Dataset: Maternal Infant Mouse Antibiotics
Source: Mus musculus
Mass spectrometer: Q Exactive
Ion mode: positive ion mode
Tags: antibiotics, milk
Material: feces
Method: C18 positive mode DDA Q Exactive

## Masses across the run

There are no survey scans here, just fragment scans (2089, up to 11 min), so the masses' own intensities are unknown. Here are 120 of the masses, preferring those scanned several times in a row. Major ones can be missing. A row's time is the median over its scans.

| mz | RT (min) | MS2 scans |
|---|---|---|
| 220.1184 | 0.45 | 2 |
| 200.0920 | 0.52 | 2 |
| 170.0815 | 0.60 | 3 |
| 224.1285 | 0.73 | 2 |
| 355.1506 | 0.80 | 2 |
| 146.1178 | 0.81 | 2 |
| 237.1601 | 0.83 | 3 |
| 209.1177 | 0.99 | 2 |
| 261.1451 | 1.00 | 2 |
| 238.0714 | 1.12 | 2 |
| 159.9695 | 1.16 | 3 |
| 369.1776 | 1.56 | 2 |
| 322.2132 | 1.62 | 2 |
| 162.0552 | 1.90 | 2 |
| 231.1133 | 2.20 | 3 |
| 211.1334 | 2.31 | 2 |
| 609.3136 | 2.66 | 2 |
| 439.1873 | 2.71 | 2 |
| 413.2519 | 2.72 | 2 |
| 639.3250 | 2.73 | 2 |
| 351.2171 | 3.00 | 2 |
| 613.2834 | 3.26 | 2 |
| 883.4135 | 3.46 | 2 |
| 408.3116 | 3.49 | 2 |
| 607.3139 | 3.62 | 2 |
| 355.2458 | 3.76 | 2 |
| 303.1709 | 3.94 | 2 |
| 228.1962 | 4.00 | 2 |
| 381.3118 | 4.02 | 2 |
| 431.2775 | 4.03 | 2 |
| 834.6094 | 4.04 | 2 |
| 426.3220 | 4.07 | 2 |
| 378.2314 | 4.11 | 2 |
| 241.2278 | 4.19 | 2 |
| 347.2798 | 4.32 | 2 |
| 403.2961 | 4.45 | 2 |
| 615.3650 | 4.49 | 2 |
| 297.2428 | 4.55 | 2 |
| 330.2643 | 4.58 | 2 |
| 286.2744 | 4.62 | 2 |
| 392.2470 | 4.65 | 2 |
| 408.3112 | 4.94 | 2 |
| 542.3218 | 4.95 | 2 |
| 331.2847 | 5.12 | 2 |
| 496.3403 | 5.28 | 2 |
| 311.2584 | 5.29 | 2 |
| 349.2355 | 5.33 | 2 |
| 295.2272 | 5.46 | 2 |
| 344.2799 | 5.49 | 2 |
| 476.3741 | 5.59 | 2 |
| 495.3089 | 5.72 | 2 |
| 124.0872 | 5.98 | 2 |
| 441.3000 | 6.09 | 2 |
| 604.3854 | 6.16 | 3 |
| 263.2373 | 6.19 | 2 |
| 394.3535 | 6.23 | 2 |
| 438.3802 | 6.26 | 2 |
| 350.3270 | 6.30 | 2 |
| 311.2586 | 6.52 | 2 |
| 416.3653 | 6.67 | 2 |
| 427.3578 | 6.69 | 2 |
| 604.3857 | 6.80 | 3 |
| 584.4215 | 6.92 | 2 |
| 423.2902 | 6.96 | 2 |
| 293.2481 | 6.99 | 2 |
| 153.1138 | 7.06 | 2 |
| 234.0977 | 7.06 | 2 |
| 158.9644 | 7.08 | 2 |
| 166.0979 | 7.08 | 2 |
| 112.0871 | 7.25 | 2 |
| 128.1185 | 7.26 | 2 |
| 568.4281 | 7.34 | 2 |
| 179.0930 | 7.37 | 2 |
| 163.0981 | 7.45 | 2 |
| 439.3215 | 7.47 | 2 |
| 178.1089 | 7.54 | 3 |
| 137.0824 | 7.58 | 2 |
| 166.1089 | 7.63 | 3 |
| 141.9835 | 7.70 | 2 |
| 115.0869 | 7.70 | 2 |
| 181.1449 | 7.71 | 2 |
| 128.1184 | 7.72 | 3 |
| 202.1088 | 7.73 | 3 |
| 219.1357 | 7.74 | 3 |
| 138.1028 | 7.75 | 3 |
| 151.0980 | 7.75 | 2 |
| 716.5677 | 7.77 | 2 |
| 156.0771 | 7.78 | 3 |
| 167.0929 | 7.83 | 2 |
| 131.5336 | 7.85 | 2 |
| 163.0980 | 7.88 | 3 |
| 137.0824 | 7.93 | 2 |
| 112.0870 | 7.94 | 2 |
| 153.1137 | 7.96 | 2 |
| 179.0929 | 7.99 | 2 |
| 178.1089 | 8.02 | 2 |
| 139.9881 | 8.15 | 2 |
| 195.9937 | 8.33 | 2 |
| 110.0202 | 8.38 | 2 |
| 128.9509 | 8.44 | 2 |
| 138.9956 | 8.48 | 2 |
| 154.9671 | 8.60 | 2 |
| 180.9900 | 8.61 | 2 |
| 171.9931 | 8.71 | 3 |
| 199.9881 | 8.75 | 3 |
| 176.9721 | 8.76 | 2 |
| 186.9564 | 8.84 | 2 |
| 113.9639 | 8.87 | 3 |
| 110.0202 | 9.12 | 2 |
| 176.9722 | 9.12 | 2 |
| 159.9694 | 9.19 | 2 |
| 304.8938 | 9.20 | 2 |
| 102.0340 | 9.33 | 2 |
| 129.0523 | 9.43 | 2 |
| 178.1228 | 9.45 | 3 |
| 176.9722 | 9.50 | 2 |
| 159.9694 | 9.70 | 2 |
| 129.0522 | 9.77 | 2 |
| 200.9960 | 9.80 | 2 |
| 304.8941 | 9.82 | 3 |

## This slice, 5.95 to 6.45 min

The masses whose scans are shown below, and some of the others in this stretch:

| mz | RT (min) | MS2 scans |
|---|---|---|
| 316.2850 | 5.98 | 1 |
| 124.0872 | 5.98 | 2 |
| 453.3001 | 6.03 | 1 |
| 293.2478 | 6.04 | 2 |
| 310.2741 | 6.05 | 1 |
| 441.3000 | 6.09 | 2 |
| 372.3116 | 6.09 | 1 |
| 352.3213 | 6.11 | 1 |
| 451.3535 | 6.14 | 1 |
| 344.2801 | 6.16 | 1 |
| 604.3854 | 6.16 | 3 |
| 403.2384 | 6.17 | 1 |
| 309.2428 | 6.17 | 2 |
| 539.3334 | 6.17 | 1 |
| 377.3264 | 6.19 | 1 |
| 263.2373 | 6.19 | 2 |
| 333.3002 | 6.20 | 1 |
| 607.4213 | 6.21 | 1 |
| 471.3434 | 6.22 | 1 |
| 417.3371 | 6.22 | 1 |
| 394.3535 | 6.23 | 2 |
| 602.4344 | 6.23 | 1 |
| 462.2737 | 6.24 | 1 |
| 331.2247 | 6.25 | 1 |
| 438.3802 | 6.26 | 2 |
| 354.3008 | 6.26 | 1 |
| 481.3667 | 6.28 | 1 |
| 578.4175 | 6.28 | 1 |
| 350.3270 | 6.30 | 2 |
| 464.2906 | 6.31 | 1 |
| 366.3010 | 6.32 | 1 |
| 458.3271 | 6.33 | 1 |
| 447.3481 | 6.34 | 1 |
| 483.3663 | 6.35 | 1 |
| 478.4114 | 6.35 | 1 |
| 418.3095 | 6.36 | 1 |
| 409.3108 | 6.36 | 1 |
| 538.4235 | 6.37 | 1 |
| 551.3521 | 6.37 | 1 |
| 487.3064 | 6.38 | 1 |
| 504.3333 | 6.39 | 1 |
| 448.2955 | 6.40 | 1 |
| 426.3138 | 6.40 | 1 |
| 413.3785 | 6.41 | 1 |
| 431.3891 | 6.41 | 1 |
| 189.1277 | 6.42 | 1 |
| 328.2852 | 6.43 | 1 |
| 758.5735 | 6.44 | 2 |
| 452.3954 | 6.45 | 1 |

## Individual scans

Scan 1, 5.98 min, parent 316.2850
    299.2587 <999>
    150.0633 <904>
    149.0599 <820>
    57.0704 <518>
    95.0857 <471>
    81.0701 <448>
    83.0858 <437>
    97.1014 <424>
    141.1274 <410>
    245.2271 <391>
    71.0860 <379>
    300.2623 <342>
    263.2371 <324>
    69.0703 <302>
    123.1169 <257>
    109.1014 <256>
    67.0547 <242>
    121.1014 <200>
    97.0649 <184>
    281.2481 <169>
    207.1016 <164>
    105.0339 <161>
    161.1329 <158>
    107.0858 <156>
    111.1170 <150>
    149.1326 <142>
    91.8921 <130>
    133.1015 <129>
C18H38NO3+; most likely C18H34O3 as [M+NH4]+. No structure assigned. Confidence 0.94.
Peak formulas, by exact mass:
- 57.0704 C4H9+
- 67.0547 C5H7+
- 69.0703 C5H9+
- 71.0860 C5H11+
- 81.0701 C6H9+
- 83.0858 C6H11+
- 95.0857 C7H11+
- 97.0649 C6H9O+
- 97.1014 C7H13+
- 107.0858 C8H11+
- 109.1014 C8H13+
- 111.1170 C8H15+
- 123.1169 C9H15+
- 133.1015 C10H13+
- 141.1274 C9H17O+
- 149.1326 C11H17+
- 161.1329 C12H17+
- 245.2271 C18H29+
- 263.2371 C18H31O+ (2 H2O + NH3 lost)
- 281.2481 C18H33O2+ (H2O + NH3 lost)
- 299.2587 C18H35O3+ (NH3 lost)

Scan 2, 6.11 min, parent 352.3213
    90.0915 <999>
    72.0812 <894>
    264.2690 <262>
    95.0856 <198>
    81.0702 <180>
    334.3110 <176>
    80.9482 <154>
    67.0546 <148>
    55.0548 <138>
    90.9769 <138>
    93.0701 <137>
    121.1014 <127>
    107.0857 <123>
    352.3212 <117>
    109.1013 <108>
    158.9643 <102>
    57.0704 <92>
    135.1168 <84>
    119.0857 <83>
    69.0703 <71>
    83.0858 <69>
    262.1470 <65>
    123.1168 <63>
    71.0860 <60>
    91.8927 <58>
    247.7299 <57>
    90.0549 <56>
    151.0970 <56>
C22H42NO2+; most likely C22H41NO2 as [M+H]+. No structure assigned. Confidence 0.87.
Peak formulas, by exact mass:
- 55.0548 C4H7+
- 57.0704 C4H9+
- 67.0546 C5H7+
- 69.0703 C5H9+
- 71.0860 C5H11+
- 72.0812 C4H10N+
- 81.0702 C6H9+
- 83.0858 C6H11+
- 90.0549 C3H8NO2+
- 90.0915 C4H12NO+
- 93.0701 C7H9+
- 95.0856 C7H11+
- 107.0857 C8H11+
- 109.1013 C8H13+
- 119.0857 C9H11+
- 123.1168 C9H15+
- 135.1168 C10H15+
- 264.2690 C18H34N+ (C4H8O2 lost)
- 334.3110 C22H40NO+ (H2O lost)
- 352.3212 C22H42NO2+ precursor

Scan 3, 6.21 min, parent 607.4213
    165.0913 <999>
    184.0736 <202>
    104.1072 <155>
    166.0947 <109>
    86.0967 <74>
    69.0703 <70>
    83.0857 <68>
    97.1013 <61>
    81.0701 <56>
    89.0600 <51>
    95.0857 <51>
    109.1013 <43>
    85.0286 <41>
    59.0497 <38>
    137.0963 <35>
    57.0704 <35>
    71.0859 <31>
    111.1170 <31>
The ion is C35H59O8+. Confidence 1.00.
Peak formulas, by exact mass:
- 69.0703 C5H9+
- 81.0701 C6H9+
- 83.0857 C6H11+
- 85.0286 C4H5O2+
- 95.0857 C7H11+
- 97.1013 C7H13+
- 109.1013 C8H13+
- 165.0913 C10H13O2+

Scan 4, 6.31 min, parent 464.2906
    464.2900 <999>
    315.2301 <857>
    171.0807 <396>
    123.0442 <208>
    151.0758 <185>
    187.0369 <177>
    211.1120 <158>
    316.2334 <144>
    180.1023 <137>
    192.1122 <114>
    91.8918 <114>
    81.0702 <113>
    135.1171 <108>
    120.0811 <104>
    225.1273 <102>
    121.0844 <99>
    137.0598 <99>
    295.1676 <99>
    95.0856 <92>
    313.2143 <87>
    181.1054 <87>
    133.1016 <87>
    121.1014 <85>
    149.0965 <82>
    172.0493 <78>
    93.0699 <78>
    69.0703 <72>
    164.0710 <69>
By mass alone: 151.0758 C9H11O2+, 149.0965 C10H13O+, 135.1171 C10H15+, 133.1016 C10H13+, 123.0442 C7H7O2+, 120.0811 C8H10N+, 95.0856 C7H11+, 93.0699 C7H9+, 81.0702 C6H9+, 69.0703 C5H9+.

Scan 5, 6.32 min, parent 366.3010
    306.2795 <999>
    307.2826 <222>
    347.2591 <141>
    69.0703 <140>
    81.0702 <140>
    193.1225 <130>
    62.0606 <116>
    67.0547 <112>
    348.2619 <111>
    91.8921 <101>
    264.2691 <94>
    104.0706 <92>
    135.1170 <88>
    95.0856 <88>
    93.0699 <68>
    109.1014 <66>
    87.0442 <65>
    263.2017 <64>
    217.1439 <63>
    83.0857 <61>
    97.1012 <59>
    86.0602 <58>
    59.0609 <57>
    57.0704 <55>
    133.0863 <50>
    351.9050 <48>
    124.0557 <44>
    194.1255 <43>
C22H40NO3+; most likely C22H39NO3 as [M+H]+. No structure assigned. Confidence 0.76. Likely class: Fatty Acyls.
Ranked candidates for C22H39NO3 [M+H]+:
- CCCCCC=CCC=CCCCCCCCC(=O)NCCOC(C)=O (in silico): 0.22
- none of these: 0.78
Peak formulas, by exact mass:
- 57.0704 C4H9+
- 62.0606 C2H8NO+
- 67.0547 C5H7+
- 69.0703 C5H9+
- 81.0702 C6H9+
- 83.0857 C6H11+
- 86.0602 C4H8NO+
- 87.0442 C4H7O2+
- 93.0699 C7H9+
- 95.0856 C7H11+
- 97.1012 C7H13+
- 104.0706 C4H10NO2+
- 109.1014 C8H13+
- 135.1170 C10H15+
- 193.1225 C12H17O2+
- 263.2017 C17H27O2+
- 264.2691 C18H34N+
- 306.2795 C20H36NO+ (C2H4O2 lost)

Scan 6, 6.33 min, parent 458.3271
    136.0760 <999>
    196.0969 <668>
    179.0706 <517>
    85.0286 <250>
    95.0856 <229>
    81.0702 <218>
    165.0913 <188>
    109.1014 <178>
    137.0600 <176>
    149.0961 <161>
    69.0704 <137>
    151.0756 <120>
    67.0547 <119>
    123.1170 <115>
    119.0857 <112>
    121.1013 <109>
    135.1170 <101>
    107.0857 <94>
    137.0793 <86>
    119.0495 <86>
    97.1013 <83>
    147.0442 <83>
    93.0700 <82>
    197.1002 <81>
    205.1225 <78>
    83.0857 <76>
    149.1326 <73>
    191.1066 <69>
The ion is C28H44NO4+. Confidence 0.99.
Peak formulas, by exact mass:
- 67.0547 C5H7+
- 69.0704 C5H9+
- 81.0702 C6H9+
- 83.0857 C6H11+
- 85.0286 C4H5O2+
- 93.0700 C7H9+
- 95.0856 C7H11+
- 97.1013 C7H13+
- 107.0857 C8H11+
- 109.1014 C8H13+
- 119.0495 C8H7O+
- 119.0857 C9H11+
- 123.1170 C9H15+
- 135.1170 C10H15+
- 136.0760 C8H10NO+
- 137.0600 C8H9O2+
- 147.0442 C9H7O2+
- 149.0961 C10H13O+
- 149.1326 C11H17+
- 151.0756 C9H11O2+
- 165.0913 C10H13O2+
- 179.0706 C10H11O3+
- 191.1066 C12H15O2+
- 196.0969 C10H14NO3+
- 205.1225 C13H17O2+

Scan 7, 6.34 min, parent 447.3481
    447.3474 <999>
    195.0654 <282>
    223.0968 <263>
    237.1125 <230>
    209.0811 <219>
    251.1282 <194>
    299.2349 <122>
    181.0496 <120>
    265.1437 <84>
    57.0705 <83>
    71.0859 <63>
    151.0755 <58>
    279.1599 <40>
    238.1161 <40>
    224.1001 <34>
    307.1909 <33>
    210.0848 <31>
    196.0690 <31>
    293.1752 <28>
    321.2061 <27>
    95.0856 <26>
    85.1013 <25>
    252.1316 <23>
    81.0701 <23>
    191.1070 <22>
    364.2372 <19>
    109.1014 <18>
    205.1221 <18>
The ion is C28H47O4+. A better scan would help confirm this. Confidence 0.91.
Peak formulas, by exact mass:
- 57.0705 C4H9+
- 71.0859 C5H11+
- 81.0701 C6H9+
- 85.1013 C6H13+
- 95.0856 C7H11+
- 109.1014 C8H13+
- 151.0755 C9H11O2+
- 181.0496 C9H9O4+
- 191.1070 C12H15O2+
- 195.0654 C10H11O4+
- 205.1221 C13H17O2+
- 209.0811 C11H13O4+
- 223.0968 C12H15O4+
- 237.1125 C13H17O4+
- 251.1282 C14H19O4+
- 265.1437 C15H21O4+
- 279.1599 C16H23O4+
- 293.1752 C17H25O4+
- 307.1909 C18H27O4+
- 321.2061 C19H29O4+
- 447.3474 C28H47O4+ precursor

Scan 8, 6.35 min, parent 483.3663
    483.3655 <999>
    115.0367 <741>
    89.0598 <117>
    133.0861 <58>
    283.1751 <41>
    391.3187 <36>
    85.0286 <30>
C26H52NaO6+; most likely C26H52O6 as [M+Na]+. No structure assigned. Confidence 0.80.
Peak formulas, by exact mass:
- 85.0286 C4H5O2+
- 115.0367 C3H8NaO3+
- 391.3187 C23H44NaO3+ (C3H8O3 lost)
- 483.3655 C26H52NaO6+ precursor

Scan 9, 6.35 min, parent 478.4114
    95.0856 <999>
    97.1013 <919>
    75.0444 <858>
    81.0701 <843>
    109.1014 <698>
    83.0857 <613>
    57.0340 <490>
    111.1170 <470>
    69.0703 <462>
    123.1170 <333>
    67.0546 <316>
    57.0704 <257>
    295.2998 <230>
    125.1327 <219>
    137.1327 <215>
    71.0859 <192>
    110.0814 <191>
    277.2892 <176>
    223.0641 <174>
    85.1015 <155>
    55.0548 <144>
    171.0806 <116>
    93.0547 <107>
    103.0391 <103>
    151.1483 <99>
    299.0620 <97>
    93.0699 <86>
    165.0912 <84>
Appears at about the same time as scan 8, and the two masses fit one molecule, C26H52O6, as [M+Na]+ there and [M+NH4]+ here. So this ion is probably C26H56NO6+.
Peak formulas, by exact mass:
- 55.0548 C4H7+
- 57.0340 C3H5O+
- 57.0704 C4H9+
- 67.0546 C5H7+
- 69.0703 C5H9+
- 71.0859 C5H11+
- 75.0444 C3H7O2+
- 81.0701 C6H9+
- 83.0857 C6H11+
- 85.1015 C6H13+
- 93.0547 C3H9O3+
- 93.0699 C7H9+
- 95.0856 C7H11+
- 97.1013 C7H13+
- 103.0391 C4H7O3+
- 109.1014 C8H13+
- 111.1170 C8H15+
- 123.1170 C9H15+
- 125.1327 C9H17+
- 137.1327 C10H17+
- 151.1483 C11H19+
- 165.0912 C10H13O2+

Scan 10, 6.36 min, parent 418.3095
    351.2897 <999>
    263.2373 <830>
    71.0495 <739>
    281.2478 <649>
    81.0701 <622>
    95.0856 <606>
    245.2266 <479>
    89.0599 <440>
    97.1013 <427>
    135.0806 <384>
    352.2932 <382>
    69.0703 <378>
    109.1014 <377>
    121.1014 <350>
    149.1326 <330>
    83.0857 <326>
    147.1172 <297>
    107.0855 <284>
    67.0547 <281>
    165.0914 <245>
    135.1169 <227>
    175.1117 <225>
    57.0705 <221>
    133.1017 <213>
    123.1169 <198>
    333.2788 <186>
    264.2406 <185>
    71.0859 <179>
By mass alone: 165.0914 C10H13O2+, 149.1326 C11H17+, 147.1172 C11H15+, 135.1169 C10H15+, 135.0806 C9H11O+, 133.1017 C10H13+, 123.1169 C9H15+, 109.1014 C8H13+, 107.0855 C8H11+, 97.1013 C7H13+, 95.0856 C7H11+, 89.0599 C4H9O2+, 83.0857 C6H11+, 81.0701 C6H9+, 71.0859 C5H11+, 71.0495 C4H7O+, 69.0703 C5H9+, 67.0547 C5H7+, 57.0705 C4H9+.

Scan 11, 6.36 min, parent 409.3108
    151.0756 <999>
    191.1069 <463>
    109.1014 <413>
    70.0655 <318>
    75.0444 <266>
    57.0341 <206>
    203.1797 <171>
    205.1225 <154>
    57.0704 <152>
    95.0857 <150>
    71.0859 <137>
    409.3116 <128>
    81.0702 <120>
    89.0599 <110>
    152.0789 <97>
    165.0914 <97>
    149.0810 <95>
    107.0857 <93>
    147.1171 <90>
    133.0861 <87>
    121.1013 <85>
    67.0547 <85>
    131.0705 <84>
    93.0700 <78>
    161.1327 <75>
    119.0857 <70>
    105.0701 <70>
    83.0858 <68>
By mass alone: 165.0914 C10H13O2+, 161.1327 C12H17+, 151.0756 C9H11O2+, 149.0810 C6H13O4+, 147.1171 C11H15+, 133.0861 C6H13O3+, 131.0705 C6H11O3+, 119.0857 C9H11+, 109.1014 C8H13+, 107.0857 C8H11+, 105.0701 C8H9+, 95.0857 C7H11+, 93.0700 C7H9+, 89.0599 C4H9O2+, 83.0858 C6H11+, 81.0702 C6H9+, 75.0444 C3H7O2+, 71.0859 C5H11+, 70.0655 C4H8N+, 67.0547 C5H7+, 57.0704 C4H9+, 57.0341 C3H5O+.

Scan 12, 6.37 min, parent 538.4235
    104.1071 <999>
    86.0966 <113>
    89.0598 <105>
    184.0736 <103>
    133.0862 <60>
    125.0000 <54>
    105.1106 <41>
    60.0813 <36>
C28H61NO6P+; most likely C28H60NO6P as [M+H]+. No structure assigned. Confidence 0.86.
Peak formulas, by exact mass:
- 86.0966 C5H12N+
- 104.1071 C5H14NO+
- 125.0000 C2H6O4P+
- 184.0736 C5H15NO4P+

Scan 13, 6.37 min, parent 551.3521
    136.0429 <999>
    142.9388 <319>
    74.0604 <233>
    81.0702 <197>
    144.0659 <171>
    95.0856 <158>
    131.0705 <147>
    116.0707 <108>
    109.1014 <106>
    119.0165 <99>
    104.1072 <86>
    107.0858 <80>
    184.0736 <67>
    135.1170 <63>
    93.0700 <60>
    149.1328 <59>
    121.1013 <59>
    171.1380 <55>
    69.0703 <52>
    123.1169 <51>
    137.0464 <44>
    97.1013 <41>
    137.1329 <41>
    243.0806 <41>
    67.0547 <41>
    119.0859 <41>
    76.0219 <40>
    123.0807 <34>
By mass alone: 171.1380 C10H19O2+, 149.1328 C11H17+, 144.0659 C6H10NO3+, 135.1170 C10H15+, 131.0705 C6H11O3+, 123.1169 C9H15+, 116.0707 C5H10NO2+, 109.1014 C8H13+, 107.0858 C8H11+, 104.1072 C5H14NO+, 95.0856 C7H11+, 93.0700 C7H9+, 81.0702 C6H9+, 74.0604 C3H8NO+, 69.0703 C5H9+.

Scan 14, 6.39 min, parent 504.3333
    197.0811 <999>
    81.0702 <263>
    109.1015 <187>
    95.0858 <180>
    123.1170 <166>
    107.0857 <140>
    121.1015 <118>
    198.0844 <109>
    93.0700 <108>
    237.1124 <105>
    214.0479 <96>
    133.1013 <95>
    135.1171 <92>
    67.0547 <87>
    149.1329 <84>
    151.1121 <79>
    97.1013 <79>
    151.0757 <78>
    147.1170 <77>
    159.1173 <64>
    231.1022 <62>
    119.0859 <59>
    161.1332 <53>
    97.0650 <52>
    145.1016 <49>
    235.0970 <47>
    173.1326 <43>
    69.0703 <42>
The ion is C29H46NO6+. Confidence 0.92.
Peak formulas, by exact mass:
- 67.0547 C5H7+
- 69.0703 C5H9+
- 81.0702 C6H9+
- 93.0700 C7H9+
- 95.0858 C7H11+
- 97.0650 C6H9O+
- 97.1013 C7H13+
- 107.0857 C8H11+
- 109.1015 C8H13+
- 119.0859 C9H11+
- 123.1170 C9H15+
- 133.1013 C10H13+
- 135.1171 C10H15+
- 145.1016 C11H13+
- 147.1170 C11H15+
- 149.1329 C11H17+
- 151.0757 C9H11O2+
- 151.1121 C10H15O+
- 159.1173 C12H15+
- 161.1332 C12H17+
- 173.1326 C13H17+
- 197.0811 C10H13O4+
- 231.1022 C14H15O3+
- 235.0970 C13H15O4+
- 237.1124 C13H17O4+

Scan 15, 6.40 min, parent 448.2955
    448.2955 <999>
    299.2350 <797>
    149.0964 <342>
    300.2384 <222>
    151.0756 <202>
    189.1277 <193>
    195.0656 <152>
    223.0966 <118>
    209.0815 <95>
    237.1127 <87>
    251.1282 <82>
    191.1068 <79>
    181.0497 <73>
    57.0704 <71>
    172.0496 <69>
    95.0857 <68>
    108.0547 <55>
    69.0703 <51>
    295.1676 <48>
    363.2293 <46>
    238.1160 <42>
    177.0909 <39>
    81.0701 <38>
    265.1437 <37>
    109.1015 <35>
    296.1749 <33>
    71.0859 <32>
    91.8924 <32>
By mass alone: 151.0756 C9H11O2+, 149.0964 C10H13O+, 95.0857 C7H11+, 69.0703 C5H9+, 57.0704 C4H9+.

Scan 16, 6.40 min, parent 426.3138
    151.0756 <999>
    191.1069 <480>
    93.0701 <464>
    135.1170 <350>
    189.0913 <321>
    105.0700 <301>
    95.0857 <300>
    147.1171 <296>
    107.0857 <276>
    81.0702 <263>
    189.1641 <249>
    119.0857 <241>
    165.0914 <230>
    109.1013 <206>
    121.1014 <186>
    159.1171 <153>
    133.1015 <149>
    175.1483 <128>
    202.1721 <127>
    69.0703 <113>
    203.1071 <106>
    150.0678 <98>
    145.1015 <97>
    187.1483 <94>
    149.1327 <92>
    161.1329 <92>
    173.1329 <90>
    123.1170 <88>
By mass alone: 173.1329 C13H17+, 165.0914 C10H13O2+, 161.1329 C12H17+, 159.1171 C12H15+, 151.0756 C9H11O2+, 149.1327 C11H17+, 147.1171 C11H15+, 145.1015 C11H13+, 135.1170 C10H15+, 133.1015 C10H13+, 123.1170 C9H15+, 119.0857 C9H11+, 109.1013 C8H13+, 107.0857 C8H11+, 105.0700 C8H9+, 95.0857 C7H11+, 93.0701 C7H9+, 81.0702 C6H9+, 69.0703 C5H9+. Ranked ion formulas (unconfirmed): C24H45NO3P+ 0.45.

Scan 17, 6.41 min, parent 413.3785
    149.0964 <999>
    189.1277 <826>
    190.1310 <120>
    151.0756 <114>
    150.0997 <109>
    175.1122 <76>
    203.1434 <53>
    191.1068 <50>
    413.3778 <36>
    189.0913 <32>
[M+H-H2O]+ of C29H50O2; a weak lead is alpha-Tocopherol, Cc1c(C)c2c(c(C)c1O)CCC(C)(CCCC(C)CCCC(C)CCCC(C)C)O2 or something close to it. Confidence 0.60. Likely class: Prenol lipids.
Peak formulas, by exact mass:
- 149.0964 C10H13O+
- 175.1122 C12H15O+
- 189.1277 C13H17O+
- 203.1434 C14H19O+
- 413.3778 C29H49O+ precursor

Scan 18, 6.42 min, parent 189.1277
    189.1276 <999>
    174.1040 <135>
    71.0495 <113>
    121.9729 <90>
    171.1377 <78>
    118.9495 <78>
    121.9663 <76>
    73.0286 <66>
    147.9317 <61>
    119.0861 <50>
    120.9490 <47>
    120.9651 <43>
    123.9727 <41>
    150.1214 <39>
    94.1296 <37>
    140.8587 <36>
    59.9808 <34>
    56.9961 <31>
Best ion formula, uncertain: C13H17O+. Possibly formed in the source.

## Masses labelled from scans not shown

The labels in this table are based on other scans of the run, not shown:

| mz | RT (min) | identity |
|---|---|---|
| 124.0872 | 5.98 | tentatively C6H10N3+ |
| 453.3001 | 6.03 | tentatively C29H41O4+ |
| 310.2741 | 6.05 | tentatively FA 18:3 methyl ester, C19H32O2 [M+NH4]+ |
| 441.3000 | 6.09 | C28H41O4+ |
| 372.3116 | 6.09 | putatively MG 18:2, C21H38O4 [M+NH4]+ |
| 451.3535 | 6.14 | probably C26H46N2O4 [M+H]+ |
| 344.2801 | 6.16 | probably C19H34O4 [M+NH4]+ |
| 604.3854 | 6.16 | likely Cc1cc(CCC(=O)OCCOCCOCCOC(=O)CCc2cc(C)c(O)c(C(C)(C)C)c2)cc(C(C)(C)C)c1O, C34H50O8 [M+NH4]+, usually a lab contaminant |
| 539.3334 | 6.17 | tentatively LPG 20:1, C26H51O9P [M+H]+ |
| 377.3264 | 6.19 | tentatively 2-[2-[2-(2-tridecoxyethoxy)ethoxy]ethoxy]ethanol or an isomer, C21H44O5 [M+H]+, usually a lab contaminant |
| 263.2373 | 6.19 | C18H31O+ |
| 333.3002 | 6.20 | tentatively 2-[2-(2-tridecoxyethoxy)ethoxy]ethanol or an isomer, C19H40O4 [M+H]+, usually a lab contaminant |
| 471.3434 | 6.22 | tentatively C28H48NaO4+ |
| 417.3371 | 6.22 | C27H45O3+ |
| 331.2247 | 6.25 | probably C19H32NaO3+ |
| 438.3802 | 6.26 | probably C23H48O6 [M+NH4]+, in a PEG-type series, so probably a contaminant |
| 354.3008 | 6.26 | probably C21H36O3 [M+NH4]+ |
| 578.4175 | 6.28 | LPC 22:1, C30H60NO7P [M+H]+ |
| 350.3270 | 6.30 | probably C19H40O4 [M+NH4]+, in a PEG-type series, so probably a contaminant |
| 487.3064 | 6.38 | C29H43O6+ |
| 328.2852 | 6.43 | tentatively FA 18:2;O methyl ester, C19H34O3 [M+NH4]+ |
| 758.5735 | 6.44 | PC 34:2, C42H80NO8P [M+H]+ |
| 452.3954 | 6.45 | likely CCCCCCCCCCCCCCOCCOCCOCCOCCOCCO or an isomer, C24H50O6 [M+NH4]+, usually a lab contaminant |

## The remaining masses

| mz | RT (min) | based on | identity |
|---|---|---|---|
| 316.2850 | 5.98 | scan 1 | probably C18H34O3 [M+NH4]+ |
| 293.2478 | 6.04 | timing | probably [M+H]+ of the molecule that gives 310.2741 (tentatively FA 18:3 methyl ester) |
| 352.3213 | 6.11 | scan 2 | probably C22H41NO2 [M+H]+ |
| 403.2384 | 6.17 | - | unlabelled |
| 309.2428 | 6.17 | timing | probably [M+H-H2O]+ of the molecule that gives 344.2801 (C19H34O4) |
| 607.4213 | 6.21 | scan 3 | C35H59O8+ |
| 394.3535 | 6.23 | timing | probably [M+NH4]+ of the molecule that gives 377.3264 (C21H44O5), usually a lab contaminant |
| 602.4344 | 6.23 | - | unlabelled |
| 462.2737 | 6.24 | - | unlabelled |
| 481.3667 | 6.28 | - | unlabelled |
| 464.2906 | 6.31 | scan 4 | unlabelled |
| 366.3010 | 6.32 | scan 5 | probably C22H39NO3 [M+H]+ |
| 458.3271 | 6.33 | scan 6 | C28H44NO4+ |
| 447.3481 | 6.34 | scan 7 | probably C28H47O4+ |
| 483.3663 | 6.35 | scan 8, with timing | probably [M+Na]+ of the molecule that gives 478.4114 (C26H52O6) |
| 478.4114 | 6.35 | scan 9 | probably C26H52O6 [M+NH4]+ |
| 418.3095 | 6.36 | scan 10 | unlabelled |
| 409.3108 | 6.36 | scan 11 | unlabelled |
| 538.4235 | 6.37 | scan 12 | probably C28H60NO6P [M+H]+ |
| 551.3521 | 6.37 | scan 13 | unlabelled |
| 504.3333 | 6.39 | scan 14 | C29H46NO6+ |
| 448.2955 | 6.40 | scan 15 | unlabelled |
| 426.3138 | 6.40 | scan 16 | unlabelled |
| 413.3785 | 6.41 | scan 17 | tentatively alpha-Tocopherol or an isomer, C29H50O2 [M+H-H2O]+ |
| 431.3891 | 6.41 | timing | probably [M+H]+ of the molecule that gives 413.3785 (tentatively alpha-Tocopherol or an isomer) |
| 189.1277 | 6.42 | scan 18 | tentatively C13H17O+ |

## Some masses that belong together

- At 6.05 min, 2 masses probably come from one molecule, tentatively FA 18:3 methyl ester (C19H32O2): 310.2741 [M+NH4]+ and 293.2478 [M+H]+.
- At 6.16 min, 2 masses probably come from one molecule, C19H34O4: 344.2801 [M+NH4]+ and 309.2428 [M+H-H2O]+.
- At 6.19 min, 2 masses probably come from one molecule, tentatively 2-[2-[2-(2-tridecoxyethoxy)ethoxy]ethoxy]ethanol or an isomer (C21H44O5), usually a lab contaminant: 377.3264 [M+H]+ and 394.3535 [M+NH4]+.
- At 6.35 min, 2 masses probably come from one molecule, C26H52O6: 478.4114 [M+NH4]+ and 483.3663 [M+Na]+.
- At 6.41 min, 2 masses probably come from one molecule, tentatively alpha-Tocopherol or an isomer (C29H50O2): 413.3785 [M+H-H2O]+ and 431.3891 [M+H]+.